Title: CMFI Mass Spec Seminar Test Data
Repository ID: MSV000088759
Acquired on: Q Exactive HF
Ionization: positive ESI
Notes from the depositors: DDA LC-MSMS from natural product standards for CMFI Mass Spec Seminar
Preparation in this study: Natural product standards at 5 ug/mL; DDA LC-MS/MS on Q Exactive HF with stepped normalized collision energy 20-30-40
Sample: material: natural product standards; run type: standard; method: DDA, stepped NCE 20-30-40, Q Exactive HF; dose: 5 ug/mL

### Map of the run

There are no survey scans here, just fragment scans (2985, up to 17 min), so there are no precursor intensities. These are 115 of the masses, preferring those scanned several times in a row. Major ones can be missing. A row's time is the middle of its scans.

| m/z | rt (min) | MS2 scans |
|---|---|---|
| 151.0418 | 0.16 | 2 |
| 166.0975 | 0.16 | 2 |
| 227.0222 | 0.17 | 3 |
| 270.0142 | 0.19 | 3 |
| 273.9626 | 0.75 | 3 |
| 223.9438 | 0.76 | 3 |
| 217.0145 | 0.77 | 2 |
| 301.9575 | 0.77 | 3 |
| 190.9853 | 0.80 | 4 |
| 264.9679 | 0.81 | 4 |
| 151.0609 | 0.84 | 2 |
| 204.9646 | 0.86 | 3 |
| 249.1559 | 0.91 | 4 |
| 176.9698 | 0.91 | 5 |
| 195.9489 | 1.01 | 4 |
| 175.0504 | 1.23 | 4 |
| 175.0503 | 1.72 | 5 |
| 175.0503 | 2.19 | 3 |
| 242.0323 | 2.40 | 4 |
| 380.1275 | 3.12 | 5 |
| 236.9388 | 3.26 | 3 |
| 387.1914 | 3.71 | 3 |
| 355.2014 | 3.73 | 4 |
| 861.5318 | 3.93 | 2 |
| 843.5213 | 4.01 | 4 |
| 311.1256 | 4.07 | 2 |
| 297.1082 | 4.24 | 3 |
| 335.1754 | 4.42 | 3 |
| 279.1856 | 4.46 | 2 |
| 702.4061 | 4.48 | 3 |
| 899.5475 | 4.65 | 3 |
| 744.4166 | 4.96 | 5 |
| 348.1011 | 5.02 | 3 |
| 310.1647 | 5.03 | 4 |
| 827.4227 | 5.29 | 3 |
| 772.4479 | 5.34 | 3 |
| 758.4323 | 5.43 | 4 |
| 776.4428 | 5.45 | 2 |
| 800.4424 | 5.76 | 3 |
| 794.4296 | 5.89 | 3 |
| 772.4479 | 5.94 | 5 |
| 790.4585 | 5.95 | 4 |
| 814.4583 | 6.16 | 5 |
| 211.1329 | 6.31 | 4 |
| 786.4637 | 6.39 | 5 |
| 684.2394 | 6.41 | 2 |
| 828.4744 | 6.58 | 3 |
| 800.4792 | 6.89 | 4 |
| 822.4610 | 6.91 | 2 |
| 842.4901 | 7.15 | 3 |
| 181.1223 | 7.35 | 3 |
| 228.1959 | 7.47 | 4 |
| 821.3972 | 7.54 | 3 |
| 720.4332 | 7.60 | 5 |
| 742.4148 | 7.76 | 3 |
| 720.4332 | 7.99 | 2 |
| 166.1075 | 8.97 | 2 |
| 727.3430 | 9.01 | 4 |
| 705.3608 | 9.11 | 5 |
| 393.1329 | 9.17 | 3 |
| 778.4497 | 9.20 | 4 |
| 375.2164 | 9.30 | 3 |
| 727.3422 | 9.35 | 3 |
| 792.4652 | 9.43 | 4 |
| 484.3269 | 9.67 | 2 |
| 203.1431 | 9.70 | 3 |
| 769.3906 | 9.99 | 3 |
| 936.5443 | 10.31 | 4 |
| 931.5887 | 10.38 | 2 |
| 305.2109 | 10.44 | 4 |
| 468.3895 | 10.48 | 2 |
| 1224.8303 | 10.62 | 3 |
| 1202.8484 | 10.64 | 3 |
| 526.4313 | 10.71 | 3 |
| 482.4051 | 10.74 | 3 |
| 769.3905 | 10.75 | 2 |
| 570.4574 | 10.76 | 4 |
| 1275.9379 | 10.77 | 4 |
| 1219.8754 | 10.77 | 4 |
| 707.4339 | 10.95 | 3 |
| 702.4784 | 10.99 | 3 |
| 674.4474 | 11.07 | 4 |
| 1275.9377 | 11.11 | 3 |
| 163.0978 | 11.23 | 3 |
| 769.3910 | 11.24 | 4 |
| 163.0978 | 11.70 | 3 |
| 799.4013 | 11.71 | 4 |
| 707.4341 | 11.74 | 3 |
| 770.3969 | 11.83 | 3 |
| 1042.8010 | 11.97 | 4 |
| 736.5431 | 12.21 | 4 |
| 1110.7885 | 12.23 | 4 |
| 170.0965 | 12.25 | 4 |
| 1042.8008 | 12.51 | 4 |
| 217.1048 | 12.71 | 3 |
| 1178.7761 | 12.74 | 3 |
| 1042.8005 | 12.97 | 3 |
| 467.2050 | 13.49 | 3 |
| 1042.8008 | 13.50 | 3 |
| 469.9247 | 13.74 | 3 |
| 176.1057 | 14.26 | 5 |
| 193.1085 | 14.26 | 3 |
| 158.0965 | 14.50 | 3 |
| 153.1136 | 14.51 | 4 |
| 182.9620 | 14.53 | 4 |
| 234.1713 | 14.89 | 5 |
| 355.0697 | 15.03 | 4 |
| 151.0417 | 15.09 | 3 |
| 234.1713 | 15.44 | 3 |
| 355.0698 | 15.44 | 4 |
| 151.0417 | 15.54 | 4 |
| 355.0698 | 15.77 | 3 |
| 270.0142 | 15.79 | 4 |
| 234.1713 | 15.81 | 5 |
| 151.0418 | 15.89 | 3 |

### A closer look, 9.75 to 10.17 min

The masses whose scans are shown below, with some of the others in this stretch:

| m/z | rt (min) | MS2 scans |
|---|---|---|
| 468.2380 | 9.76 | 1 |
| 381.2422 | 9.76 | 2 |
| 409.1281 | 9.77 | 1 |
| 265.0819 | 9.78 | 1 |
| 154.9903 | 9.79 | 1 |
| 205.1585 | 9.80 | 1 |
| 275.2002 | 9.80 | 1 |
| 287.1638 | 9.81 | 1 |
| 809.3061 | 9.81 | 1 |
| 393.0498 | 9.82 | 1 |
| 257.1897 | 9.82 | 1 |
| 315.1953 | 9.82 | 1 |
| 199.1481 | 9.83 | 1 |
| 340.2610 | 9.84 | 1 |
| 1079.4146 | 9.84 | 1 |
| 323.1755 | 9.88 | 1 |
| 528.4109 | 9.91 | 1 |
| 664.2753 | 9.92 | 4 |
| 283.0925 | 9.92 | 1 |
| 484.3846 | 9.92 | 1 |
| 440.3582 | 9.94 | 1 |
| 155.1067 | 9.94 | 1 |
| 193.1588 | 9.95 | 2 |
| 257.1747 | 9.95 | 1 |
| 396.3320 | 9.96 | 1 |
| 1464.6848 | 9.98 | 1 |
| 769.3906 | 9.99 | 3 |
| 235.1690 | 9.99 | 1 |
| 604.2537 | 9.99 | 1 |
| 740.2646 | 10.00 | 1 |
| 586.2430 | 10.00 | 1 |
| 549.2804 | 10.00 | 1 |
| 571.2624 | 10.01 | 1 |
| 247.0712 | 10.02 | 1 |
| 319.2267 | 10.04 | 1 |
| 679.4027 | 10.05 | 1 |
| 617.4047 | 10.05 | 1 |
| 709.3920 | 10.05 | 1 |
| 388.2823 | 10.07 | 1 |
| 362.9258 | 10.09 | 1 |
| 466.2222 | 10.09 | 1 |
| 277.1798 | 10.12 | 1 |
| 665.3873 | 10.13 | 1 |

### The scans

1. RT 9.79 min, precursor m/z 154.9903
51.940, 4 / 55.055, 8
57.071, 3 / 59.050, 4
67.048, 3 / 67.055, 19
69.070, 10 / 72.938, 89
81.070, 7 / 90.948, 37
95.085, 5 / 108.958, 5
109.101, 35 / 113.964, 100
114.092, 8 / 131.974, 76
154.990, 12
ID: Reads as inorganic or metal-containing ion. Estimated probability 0.80.

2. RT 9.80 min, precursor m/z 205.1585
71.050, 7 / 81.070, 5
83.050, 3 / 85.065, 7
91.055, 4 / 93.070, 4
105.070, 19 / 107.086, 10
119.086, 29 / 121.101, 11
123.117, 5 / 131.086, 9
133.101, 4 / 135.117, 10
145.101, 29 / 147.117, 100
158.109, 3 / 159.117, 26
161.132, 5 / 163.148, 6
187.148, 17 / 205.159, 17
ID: Ion formula C14H21O+; adduct and structure open. Estimated probability 1.00.
Annotated peaks: 71.050 C4H7O+ | 81.070 C6H9+ | 85.065 C5H9O+ | 91.055 C7H7+ | 93.070 C7H9+ | 105.070 C8H9+ | 107.086 C8H11+ (loss of C6H10O) | 119.086 C9H11+ (loss of C5H10O) | 121.101 C9H13+ (loss of C5H8O) | 123.117 C9H15+ (loss of C5H6O) | 131.086 C10H11+ (loss of C4H10O) | 135.117 C10H15+ (loss of C4H6O) | 145.101 C11H13+ (loss of C3H8O) | 147.117 C11H15+ (loss of C3H6O) | 159.117 C12H15+ (loss of C2H6O) | 161.132 C12H17+ (loss of C2H4O) | 163.148 C12H19+ (loss of C2H2O) | 187.148 C14H19+ (loss of H2O) | 205.159 C14H21O+ (precursor)

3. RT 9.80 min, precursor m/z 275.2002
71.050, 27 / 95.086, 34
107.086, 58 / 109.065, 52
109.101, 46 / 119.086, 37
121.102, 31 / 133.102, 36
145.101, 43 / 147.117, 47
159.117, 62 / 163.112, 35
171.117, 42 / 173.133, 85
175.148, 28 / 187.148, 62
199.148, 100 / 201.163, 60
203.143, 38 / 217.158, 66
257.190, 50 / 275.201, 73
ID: Ion formula C18H27O2+; adduct and structure open. Estimated probability 1.00.
Annotated peaks: 71.050 C4H7O+ | 95.086 C7H11+ | 107.086 C8H11+ | 109.065 C7H9O+ | 109.101 C8H13+ | 119.086 C9H11+ | 121.102 C9H13+ | 133.102 C10H13+ | 145.101 C11H13+ | 147.117 C11H15+ | 159.117 C12H15+ | 163.112 C11H15O+ | 171.117 C13H15+ | 173.133 C13H17+ | 175.148 C13H19+ | 187.148 C14H19+ (loss of C4H8O2) | 199.148 C15H19+ (loss of C3H8O2) | 201.163 C15H21+ (loss of C3H6O2) | 203.143 C14H19O+ (loss of C4H8O) | 217.158 C15H21O+ (loss of C3H6O) | 257.190 C18H25O+ (loss of H2O) | 275.201 C18H27O2+ (precursor)

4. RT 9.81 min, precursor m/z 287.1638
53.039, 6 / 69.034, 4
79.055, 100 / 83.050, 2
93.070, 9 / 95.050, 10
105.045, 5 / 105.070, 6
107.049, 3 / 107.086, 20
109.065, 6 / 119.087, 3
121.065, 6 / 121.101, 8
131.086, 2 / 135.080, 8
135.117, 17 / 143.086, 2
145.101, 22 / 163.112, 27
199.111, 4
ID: Precursor ion composition C18H23O3+; no structure assigned.
Annotated peaks: 53.039 C4H5+ | 69.034 C4H5O+ | 79.055 C6H7+ | 93.070 C7H9+ | 95.050 C6H7O+ | 105.070 C8H9+ | 107.086 C8H11+ | 109.065 C7H9O+ | 121.065 C8H9O+ | 121.101 C9H13+ | 135.080 C9H11O+ | 135.117 C10H15+ | 145.101 C11H13+ | 163.112 C11H15O+

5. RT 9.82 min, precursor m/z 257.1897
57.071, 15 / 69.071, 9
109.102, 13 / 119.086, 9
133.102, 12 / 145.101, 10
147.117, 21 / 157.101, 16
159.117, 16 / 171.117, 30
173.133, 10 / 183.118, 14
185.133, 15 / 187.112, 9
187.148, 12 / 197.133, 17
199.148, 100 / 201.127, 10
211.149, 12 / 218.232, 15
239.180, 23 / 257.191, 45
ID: Ion formula C18H25O+; adduct and structure open. Estimated probability 0.99.
Annotated peaks: 57.071 C4H9+ | 69.071 C5H9+ | 109.102 C8H13+ | 119.086 C9H11+ | 133.102 C10H13+ | 145.101 C11H13+ | 147.117 C11H15+ | 157.101 C12H13+ | 159.117 C12H15+ (loss of C6H10O) | 171.117 C13H15+ (loss of C5H10O) | 173.133 C13H17+ (loss of C5H8O) | 183.118 C14H15+ (loss of C4H10O) | 185.133 C14H17+ (loss of C4H8O) | 187.112 C13H15O+ (loss of C5H10) | 187.148 C14H19+ (loss of C4H6O) | 197.133 C15H17+ (loss of C3H8O) | 199.148 C15H19+ (loss of C3H6O) | 201.127 C14H17O+ (loss of C4H8) | 211.149 C16H19+ (loss of C2H6O) | 239.180 C18H23+ (loss of H2O) | 257.191 C18H25O+ (precursor)

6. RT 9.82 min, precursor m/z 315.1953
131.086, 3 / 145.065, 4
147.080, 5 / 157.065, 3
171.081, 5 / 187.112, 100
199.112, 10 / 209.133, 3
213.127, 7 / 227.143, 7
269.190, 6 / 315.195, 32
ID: Neutral formula C20H26O3 ([M+H]+); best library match 1,4a-dimethyl-9-oxo-7-propan-2-yl-3,4,10,10a-tetrahydro-2H-phenanthrene-1-carboxylic acid, SMILES CC(C)c1ccc2c(c1)C(=O)CC1C(C)(C(=O)O)CCCC21C.
Annotated peaks: 131.086 C10H11+ | 145.065 C10H9O+ | 147.080 C10H11O+ | 171.081 C12H11O+ | 187.112 C13H15O+ | 199.112 C14H15O+ | 209.133 C16H17+ | 213.127 C15H17O+ | 227.143 C16H19O+ (loss of C4H8O2) | 269.190 C19H25O+ (loss of CH2O2) | 315.195 C20H27O3+ (precursor)

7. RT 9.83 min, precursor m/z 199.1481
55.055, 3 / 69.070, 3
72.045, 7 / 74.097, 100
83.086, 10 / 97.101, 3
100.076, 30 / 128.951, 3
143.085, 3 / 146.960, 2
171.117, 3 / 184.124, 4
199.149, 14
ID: Best ion formula, uncertain: C15H19+. Much of the strong signal is not assigned to this ion.

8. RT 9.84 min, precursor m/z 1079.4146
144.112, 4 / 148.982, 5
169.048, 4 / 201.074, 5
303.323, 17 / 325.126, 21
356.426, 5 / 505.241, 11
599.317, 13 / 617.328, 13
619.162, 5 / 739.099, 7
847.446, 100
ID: C52H74Cl2O18, [M+Na]+: Fidaxomicin or an isomer (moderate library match). CCc1c(Cl)c(O)c(Cl)c(O)c1C(=O)OC1C(C)OC(OCC2=CC=CCC(O)C(C)=CC(CC)C(OC3OC(C)(C)C(OC(=O)C(C)C)C(O)C3O)C(C)=CC(C)=CCC(C(C)O)OC2=O)C(OC)C1O.
Annotated peaks: 169.048 C6H10NaO4+ | 201.074 C7H14NaO5+ | 325.126 C14H22NaO7+ | 599.317 C26H53ClNaO11+

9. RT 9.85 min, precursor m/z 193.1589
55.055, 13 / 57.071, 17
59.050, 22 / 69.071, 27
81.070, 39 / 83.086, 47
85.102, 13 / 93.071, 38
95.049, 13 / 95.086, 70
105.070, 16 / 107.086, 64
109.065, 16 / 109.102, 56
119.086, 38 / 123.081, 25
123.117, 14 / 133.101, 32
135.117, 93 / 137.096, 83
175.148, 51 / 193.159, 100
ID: Likely formula C13H20O ([M+H]+, ion C13H21O+). Estimated probability 0.80.
Possible structures for C13H20O [M+H]+ (probability): 0.29 beta-ionone, CC(=O)C=CC1=C(C)CCCC1(C)C | 0.04 2-methyl-3-(2,6,6-trimethylcyclohex-2-en-1-yl)prop-2-enal, CC(C=O)=CC1C(C)=CCCC1(C)C | 0.04 3a,6-dimethyl-6a-propan-2-yl-3,4-dihydro-1H-pentalen-2-one, CC1=CCC2(C)CC(=O)CC12C(C)C | 0.03 CC(C)=C1CCC2(C)CC(=O)CC12C | 0.60 something else
Annotated peaks: 55.055 C4H7+ | 57.071 C4H9+ | 59.050 C3H7O+ | 69.071 C5H9+ | 81.070 C6H9+ | 83.086 C6H11+ | 85.102 C6H13+ | 93.071 C7H9+ | 95.049 C6H7O+ (loss of C7H14) | 95.086 C7H11+ (loss of C6H10O) | 105.070 C8H9+ (loss of C5H12O) | 107.086 C8H11+ (loss of C5H10O) | 109.065 C7H9O+ (loss of C6H12) | 109.102 C8H13+ (loss of C5H8O) | 119.086 C9H11+ (loss of C4H10O) | 123.081 C8H11O+ (loss of C5H10) | 123.117 C9H15+ (loss of C4H6O) | 133.101 C10H13+ (loss of C3H8O) | 135.117 C10H15+ (loss of C3H6O) | 137.096 C9H13O+ (loss of C4H8) | 175.148 C13H19+ (loss of H2O) | 193.159 C13H21O+ (precursor)

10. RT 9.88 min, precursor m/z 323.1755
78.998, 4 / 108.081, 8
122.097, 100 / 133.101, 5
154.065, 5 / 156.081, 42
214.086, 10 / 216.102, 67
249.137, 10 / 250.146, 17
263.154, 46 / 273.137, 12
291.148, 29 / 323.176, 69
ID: Ion formula C20H23N2O2+; adduct and structure open. Estimated probability 0.99.
Annotated peaks: 108.081 C7H10N+ | 122.097 C8H12N+ | 133.101 C10H13+ | 154.065 C11H8N+ | 156.081 C11H10N+ | 214.086 C13H12NO2+ | 216.102 C13H14NO2+ | 250.146 C17H18N2+• | 263.154 C18H19N2+ (loss of C2H4O2) | 323.176 C20H23N2O2+ (precursor)

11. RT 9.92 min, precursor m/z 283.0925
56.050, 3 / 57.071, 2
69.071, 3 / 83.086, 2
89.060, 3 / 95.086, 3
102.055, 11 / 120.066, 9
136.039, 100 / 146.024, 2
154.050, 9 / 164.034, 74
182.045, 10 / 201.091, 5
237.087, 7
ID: Tentatively N-(3-formamido-2-hydroxybenzoyl)-l-threonine, CC(O)C(NC(=O)c1cccc(NC=O)c1O)C(=O)O or a related isomer (C12H14N2O6, [M+H]+). Estimated probability 0.51.
Possible structures for C12H14N2O6 [M+H]+ (probability): 0.29 N-(3-formamido-2-hydroxybenzoyl)-l-threonine, CC(O)C(NC(=O)c1cccc(NC=O)c1O)C(=O)O | 0.05 COC(=O)C(CO)NC(=O)c1cccc(NC=O)c1O | 0.04 CC(OC(=O)c1cccc(NC=O)c1O)C(N)C(=O)O (in silico) | 0.62 something else
Annotated peaks: 102.055 C4H8NO2+ | 120.066 C4H10NO3+ | 136.039 C7H6NO2+ | 154.050 C7H8NO3+ | 164.034 C8H6NO3+ | 182.045 C8H8NO4+ | 237.087 C11H13N2O4+ (loss of CH2O2)

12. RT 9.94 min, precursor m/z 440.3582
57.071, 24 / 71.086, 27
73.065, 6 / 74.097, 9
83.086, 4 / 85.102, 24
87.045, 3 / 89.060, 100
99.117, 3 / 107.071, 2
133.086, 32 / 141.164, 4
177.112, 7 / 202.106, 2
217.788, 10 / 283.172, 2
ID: Tentatively CCCCCCCCCCOCCOCCOCCOCCOCCOCCO or a related isomer (C22H46O7, [M+NH4]+). Estimated probability 0.63. Class: Organooxygen compounds.
Annotated peaks: 57.071 C4H9+ | 71.086 C5H11+ | 73.065 C4H9O+ | 85.102 C6H13+ | 89.060 C4H9O2+ | 133.086 C6H13O3+ | 141.164 C10H21+ | 177.112 C8H17O4+

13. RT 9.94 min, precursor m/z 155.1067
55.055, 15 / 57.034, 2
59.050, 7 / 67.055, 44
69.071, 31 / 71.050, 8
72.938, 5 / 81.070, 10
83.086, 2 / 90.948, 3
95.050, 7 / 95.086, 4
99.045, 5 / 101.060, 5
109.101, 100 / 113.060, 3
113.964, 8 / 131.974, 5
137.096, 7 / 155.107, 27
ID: Ion formula C9H15O2+; adduct and structure open. Estimated probability 1.00.
Annotated peaks: 55.055 C4H7+ | 59.050 C3H7O+ (loss of C6H8O) | 67.055 C5H7+ (loss of C4H8O2) | 69.071 C5H9+ (loss of C4H6O2) | 71.050 C4H7O+ (loss of C5H8O) | 81.070 C6H9+ (loss of C3H6O2) | 95.050 C6H7O+ (loss of C3H8O) | 99.045 C5H7O2+ (loss of C4H8) | 101.060 C5H9O2+ (loss of C4H6) | 109.101 C8H13+ (loss of CH2O2) | 137.096 C9H13O+ (loss of H2O) | 155.107 C9H15O2+ (precursor)

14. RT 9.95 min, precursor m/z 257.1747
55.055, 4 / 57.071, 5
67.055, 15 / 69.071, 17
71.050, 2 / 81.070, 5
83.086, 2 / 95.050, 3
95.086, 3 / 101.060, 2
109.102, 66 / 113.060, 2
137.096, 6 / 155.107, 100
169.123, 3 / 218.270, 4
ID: Likely formula C14H24O4 ([M+H]+, ion C14H25O4+). Estimated probability 0.98.
Annotated peaks: 55.055 C4H7+ | 57.071 C4H9+ | 67.055 C5H7+ | 69.071 C5H9+ | 81.070 C6H9+ | 109.102 C8H13+ | 137.096 C9H13O+ | 155.107 C9H15O2+

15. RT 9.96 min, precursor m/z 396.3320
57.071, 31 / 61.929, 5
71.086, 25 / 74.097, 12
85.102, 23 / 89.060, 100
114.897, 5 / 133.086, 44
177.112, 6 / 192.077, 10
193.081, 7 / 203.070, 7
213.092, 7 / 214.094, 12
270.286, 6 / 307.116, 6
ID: Tentatively 2-[2-[2-[2-(2-decoxyethoxy)ethoxy]ethoxy]ethoxy]ethanol, CCCCCCCCCCOCCOCCOCCOCCOCCO or a related isomer (C20H42O6, [M+NH4]+). Estimated probability 0.61.
Annotated peaks: 57.071 C4H9+ | 71.086 C5H11+ | 85.102 C6H13+ | 89.060 C4H9O2+ | 133.086 C6H13O3+ | 177.112 C8H17O4+

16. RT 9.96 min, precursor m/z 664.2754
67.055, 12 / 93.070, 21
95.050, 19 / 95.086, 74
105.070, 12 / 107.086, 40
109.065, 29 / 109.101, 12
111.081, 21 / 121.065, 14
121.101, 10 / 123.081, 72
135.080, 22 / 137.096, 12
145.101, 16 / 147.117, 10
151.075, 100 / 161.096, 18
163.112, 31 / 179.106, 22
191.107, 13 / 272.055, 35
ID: Ion formula C36H42NO11+; adduct and structure open. Estimated probability 0.93.
Annotated peaks: 67.055 C5H7+ | 93.070 C7H9+ | 95.050 C6H7O+ | 95.086 C7H11+ | 105.070 C8H9+ | 107.086 C8H11+ | 109.065 C7H9O+ | 109.101 C8H13+ | 111.081 C7H11O+ | 121.065 C8H9O+ | 121.101 C9H13+ | 123.081 C8H11O+ | 135.080 C9H11O+ | 137.096 C9H13O+ | 145.101 C11H13+ | 147.117 C11H15+ | 151.075 C9H11O2+ | 161.096 C11H13O+ | 163.112 C11H15O+ | 179.106 C11H15O2+ | 191.107 C12H15O2+ | 272.055 C14H10NO5+

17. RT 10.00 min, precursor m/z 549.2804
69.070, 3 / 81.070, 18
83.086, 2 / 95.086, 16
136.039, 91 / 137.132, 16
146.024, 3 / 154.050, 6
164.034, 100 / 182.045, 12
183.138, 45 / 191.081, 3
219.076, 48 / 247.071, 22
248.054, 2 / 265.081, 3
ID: Neutral formula C28H40N2O9 ([M+H]+); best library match Antimycin A, SMILES CCCCCCC1C(=O)OC(C)C(NC(=O)c2cccc(NC=O)c2O)C(=O)OC(C)C1OC(=O)CC(C)C.
Annotated peaks: 81.070 C6H9+ | 95.086 C7H11+ | 136.039 C7H6NO2+ (piece *c1cccc(NC=O)c1O) | 137.132 C10H17+ | 154.050 C7H8NO3+ | 164.034 C8H6NO3+ (piece *C(=O)c1cccc(NC=O)c1O) | 182.045 C8H8NO4+ | 183.138 C11H19O2+ | 219.076 C11H11N2O3+ | 247.071 C12H11N2O4+ | 265.081 C12H13N2O5+

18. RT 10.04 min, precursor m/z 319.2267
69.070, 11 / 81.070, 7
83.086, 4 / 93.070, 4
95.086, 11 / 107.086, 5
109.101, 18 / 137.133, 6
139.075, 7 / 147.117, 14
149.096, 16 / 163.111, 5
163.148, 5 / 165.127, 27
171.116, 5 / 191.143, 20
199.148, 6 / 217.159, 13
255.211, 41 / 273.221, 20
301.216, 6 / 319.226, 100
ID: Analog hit: 7-hydroxy-1,4a-dimethyl-9-oxo-7-propan-2-yl-2,3,4,4b,5,6,10,10a-octahydrophenanthrene-1-carboxylic acid | CC(C)C1(O)C=C2C(=O)CC3C(C)(C(=O)O)CCCC3(C)C2CC1 | [M+H-H2O]+ | delta +2.0157 | +H2. (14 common, 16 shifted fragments) That gives C20H31O3+. The scaffold is a hypothesis.
Annotated peaks: 81.070 C6H9+ | 83.086 C6H11+ | 93.070 C7H9+ | 95.086 C7H11+ | 107.086 C8H11+ | 109.101 C8H13+ | 137.133 C10H17+ | 139.075 C8H11O2+ | 147.117 C11H15+ | 149.096 C10H13O+ | 163.111 C11H15O+ | 163.148 C12H19+ | 165.127 C11H17O+ | 191.143 C13H19O+ | 199.148 C15H19+ | 217.159 C15H21O+ | 255.211 C19H27+ (loss of CH2O2 + H2O) | 273.221 C19H29O+ (loss of CH2O2) | 301.216 C20H29O2+ (loss of H2O) | 319.226 C20H31O3+ (precursor)

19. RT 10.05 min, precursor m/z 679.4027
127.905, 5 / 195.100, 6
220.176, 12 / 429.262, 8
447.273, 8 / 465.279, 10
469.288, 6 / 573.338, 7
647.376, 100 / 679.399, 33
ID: Likely formula C35H60O11 ([M+Na]+, ion C35H60NaO11+). Estimated probability 0.98. Class: Fatty Acyls.
Possible structures for C35H60O11 [M+Na]+ (probability): 0.51 Monensin B, COC(C(C)C(=O)O)C(C)C1OC2(CCC(C)(C3CCC(C)(C4OC(C5OC(O)(CO)C(C)CC5C)CC4C)O3)O2)CC(O)C1C | 0.03 COC(C(C)C(=O)O)C(C)C1OC2(CCC(C)(C3CCC(C)(C4OC(C5OC(C)(O)C(C)CC5C)CC4(C)O)O3)O2)CC(O)C1C (in silico) | 0.46 something else
Annotated peaks: 195.100 C9H16NaO3+ | 429.262 C24H38NaO5+ | 647.376 C34H56NaO10+ (loss of CH4O) | 679.399 C35H60NaO11+ (precursor)

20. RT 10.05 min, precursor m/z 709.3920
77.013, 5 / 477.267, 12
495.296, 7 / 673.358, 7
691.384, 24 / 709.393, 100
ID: Best ion formula, uncertain: C39H58NaO10+. Estimated probability 0.59.
Annotated peaks: 477.267 C21H42NaO10+ | 495.296 C27H43O8+ | 691.384 C39H56NaO9+ (loss of H2O) | 709.393 C39H58NaO10+ (precursor)

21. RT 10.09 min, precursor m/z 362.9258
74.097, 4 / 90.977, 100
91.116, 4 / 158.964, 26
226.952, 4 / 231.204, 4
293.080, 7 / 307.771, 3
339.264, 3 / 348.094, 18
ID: Reads as salt cluster ion. Estimated probability 0.94.

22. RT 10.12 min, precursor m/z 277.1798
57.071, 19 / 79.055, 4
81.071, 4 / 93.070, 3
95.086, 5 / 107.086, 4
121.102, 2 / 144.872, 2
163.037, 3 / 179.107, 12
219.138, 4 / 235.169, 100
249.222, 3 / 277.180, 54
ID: Tentatively (2,6-ditert-butyl-4-formylphenyl) acetate, CC(=O)Oc1c(C(C)(C)C)cc(C=O)cc1C(C)(C)C or a related isomer (C17H24O3, [M+H]+). Estimated probability 0.50.
Possible structures for C17H24O3 [M+H]+ (probability): 0.28 (2,6-ditert-butyl-4-formylphenyl) acetate, CC(=O)Oc1c(C(C)(C)C)cc(C=O)cc1C(C)(C)C | 0.05 (2,4-ditert-butyl-6-formylphenyl) acetate, CC(=O)Oc1c(C=O)cc(C(C)(C)C)cc1C(C)(C)C | 0.03 (3,6-ditert-butyl-2-formylphenyl) acetate, CC(=O)Oc1c(C(C)(C)C)ccc(C(C)(C)C)c1C=O | 0.03 CC(=O)OC=C1C=C(C(C)(C)C)C(=O)C(C(C)(C)C)=C1 | 0.61 something else
Annotated peaks: 57.071 C4H9+ | 81.071 C6H9+ | 95.086 C7H11+ | 179.107 C11H15O2+ (loss of C6H10O) | 235.169 C15H23O2+ (loss of C2H2O) | 277.180 C17H25O3+ (precursor)

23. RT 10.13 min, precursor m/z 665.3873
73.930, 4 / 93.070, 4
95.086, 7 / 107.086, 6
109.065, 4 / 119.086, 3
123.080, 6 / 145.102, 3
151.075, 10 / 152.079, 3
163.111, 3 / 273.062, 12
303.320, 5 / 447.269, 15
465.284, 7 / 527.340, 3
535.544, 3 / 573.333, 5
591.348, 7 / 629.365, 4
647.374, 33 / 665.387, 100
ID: Ion formula C34H58NaO11+; adduct and structure open.

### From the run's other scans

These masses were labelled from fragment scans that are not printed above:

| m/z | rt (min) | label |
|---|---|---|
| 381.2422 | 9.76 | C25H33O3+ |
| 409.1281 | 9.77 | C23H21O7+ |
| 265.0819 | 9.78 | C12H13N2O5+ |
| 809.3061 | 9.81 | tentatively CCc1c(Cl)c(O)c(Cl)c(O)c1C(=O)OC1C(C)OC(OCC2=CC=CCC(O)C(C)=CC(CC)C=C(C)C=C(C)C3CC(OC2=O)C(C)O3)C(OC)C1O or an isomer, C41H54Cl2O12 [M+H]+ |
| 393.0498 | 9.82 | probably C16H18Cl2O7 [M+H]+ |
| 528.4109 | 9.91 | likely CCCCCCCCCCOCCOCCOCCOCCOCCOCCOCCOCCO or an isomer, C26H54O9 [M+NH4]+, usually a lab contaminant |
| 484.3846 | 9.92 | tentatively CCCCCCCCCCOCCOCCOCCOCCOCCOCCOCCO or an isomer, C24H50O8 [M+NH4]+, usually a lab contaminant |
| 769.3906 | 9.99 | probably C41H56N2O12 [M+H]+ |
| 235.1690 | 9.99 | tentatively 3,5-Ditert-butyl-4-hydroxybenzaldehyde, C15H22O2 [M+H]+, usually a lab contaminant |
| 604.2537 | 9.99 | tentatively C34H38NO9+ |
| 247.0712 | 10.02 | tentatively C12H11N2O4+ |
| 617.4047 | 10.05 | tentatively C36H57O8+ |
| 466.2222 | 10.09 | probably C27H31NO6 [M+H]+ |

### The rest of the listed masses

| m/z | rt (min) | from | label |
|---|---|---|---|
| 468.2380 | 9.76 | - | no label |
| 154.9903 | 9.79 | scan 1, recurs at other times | probably an inorganic or metal-containing ion (perhaps background, or a peak's tail) |
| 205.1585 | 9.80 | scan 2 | C14H21O+ |
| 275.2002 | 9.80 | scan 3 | C18H27O2+ |
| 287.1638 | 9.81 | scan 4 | C18H23O3+ |
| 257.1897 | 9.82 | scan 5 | C18H25O+ |
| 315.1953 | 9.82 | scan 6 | putatively 1,4a-dimethyl-9-oxo-7-propan-2-yl-3,4,10,10a-tetrahydro-2H-phenanthrene-1-carboxylic acid, C20H26O3 [M+H]+ |
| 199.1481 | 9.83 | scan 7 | tentatively C15H19+ (the spectrum may be mixed) |
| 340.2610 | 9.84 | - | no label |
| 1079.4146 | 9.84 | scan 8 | tentatively Fidaxomicin or an isomer, C52H74Cl2O18 [M+Na]+ |
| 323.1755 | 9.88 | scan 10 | C20H23N2O2+ |
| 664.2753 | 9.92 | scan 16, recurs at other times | C36H42NO11+ (perhaps background, or a peak's tail) |
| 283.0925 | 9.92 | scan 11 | tentatively N-(3-formamido-2-hydroxybenzoyl)-l-threonine or an isomer, C12H14N2O6 [M+H]+ |
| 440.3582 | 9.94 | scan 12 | tentatively CCCCCCCCCCOCCOCCOCCOCCOCCOCCO or an isomer, C22H46O7 [M+NH4]+, usually a lab contaminant |
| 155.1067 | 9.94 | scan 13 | C9H15O2+ |
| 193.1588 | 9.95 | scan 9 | probably C13H20O [M+H]+ |
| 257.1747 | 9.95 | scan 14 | probably C14H24O4 [M+H]+ |
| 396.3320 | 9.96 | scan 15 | tentatively 2-[2-[2-[2-(2-decoxyethoxy)ethoxy]ethoxy]ethoxy]ethanol or an isomer, C20H42O6 [M+NH4]+, usually a lab contaminant |
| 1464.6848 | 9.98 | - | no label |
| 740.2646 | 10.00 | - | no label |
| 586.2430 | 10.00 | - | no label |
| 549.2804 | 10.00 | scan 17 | putatively Antimycin A, C28H40N2O9 [M+H]+ |
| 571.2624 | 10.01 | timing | probably [M+Na]+ of the molecule that gives 549.2804 (putatively Antimycin A) |
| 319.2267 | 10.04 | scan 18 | C20H31O3+ |
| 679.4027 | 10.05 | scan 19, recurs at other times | probably C35H60O11 [M+Na]+ (perhaps background, or a peak's tail) |
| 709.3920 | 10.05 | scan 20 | tentatively C39H58NaO10+ |
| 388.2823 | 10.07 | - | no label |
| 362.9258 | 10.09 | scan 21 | probably a salt cluster ion |
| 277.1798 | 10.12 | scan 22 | tentatively (2,6-ditert-butyl-4-formylphenyl) acetate or an isomer, C17H24O3 [M+H]+, usually a lab contaminant |
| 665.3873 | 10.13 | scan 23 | probably C34H58NaO11+ |

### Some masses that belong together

- At 10.00 min, 2 masses probably come from one molecule, putatively Antimycin A (C28H40N2O9): 549.2804 [M+H]+ and 571.2624 [M+Na]+.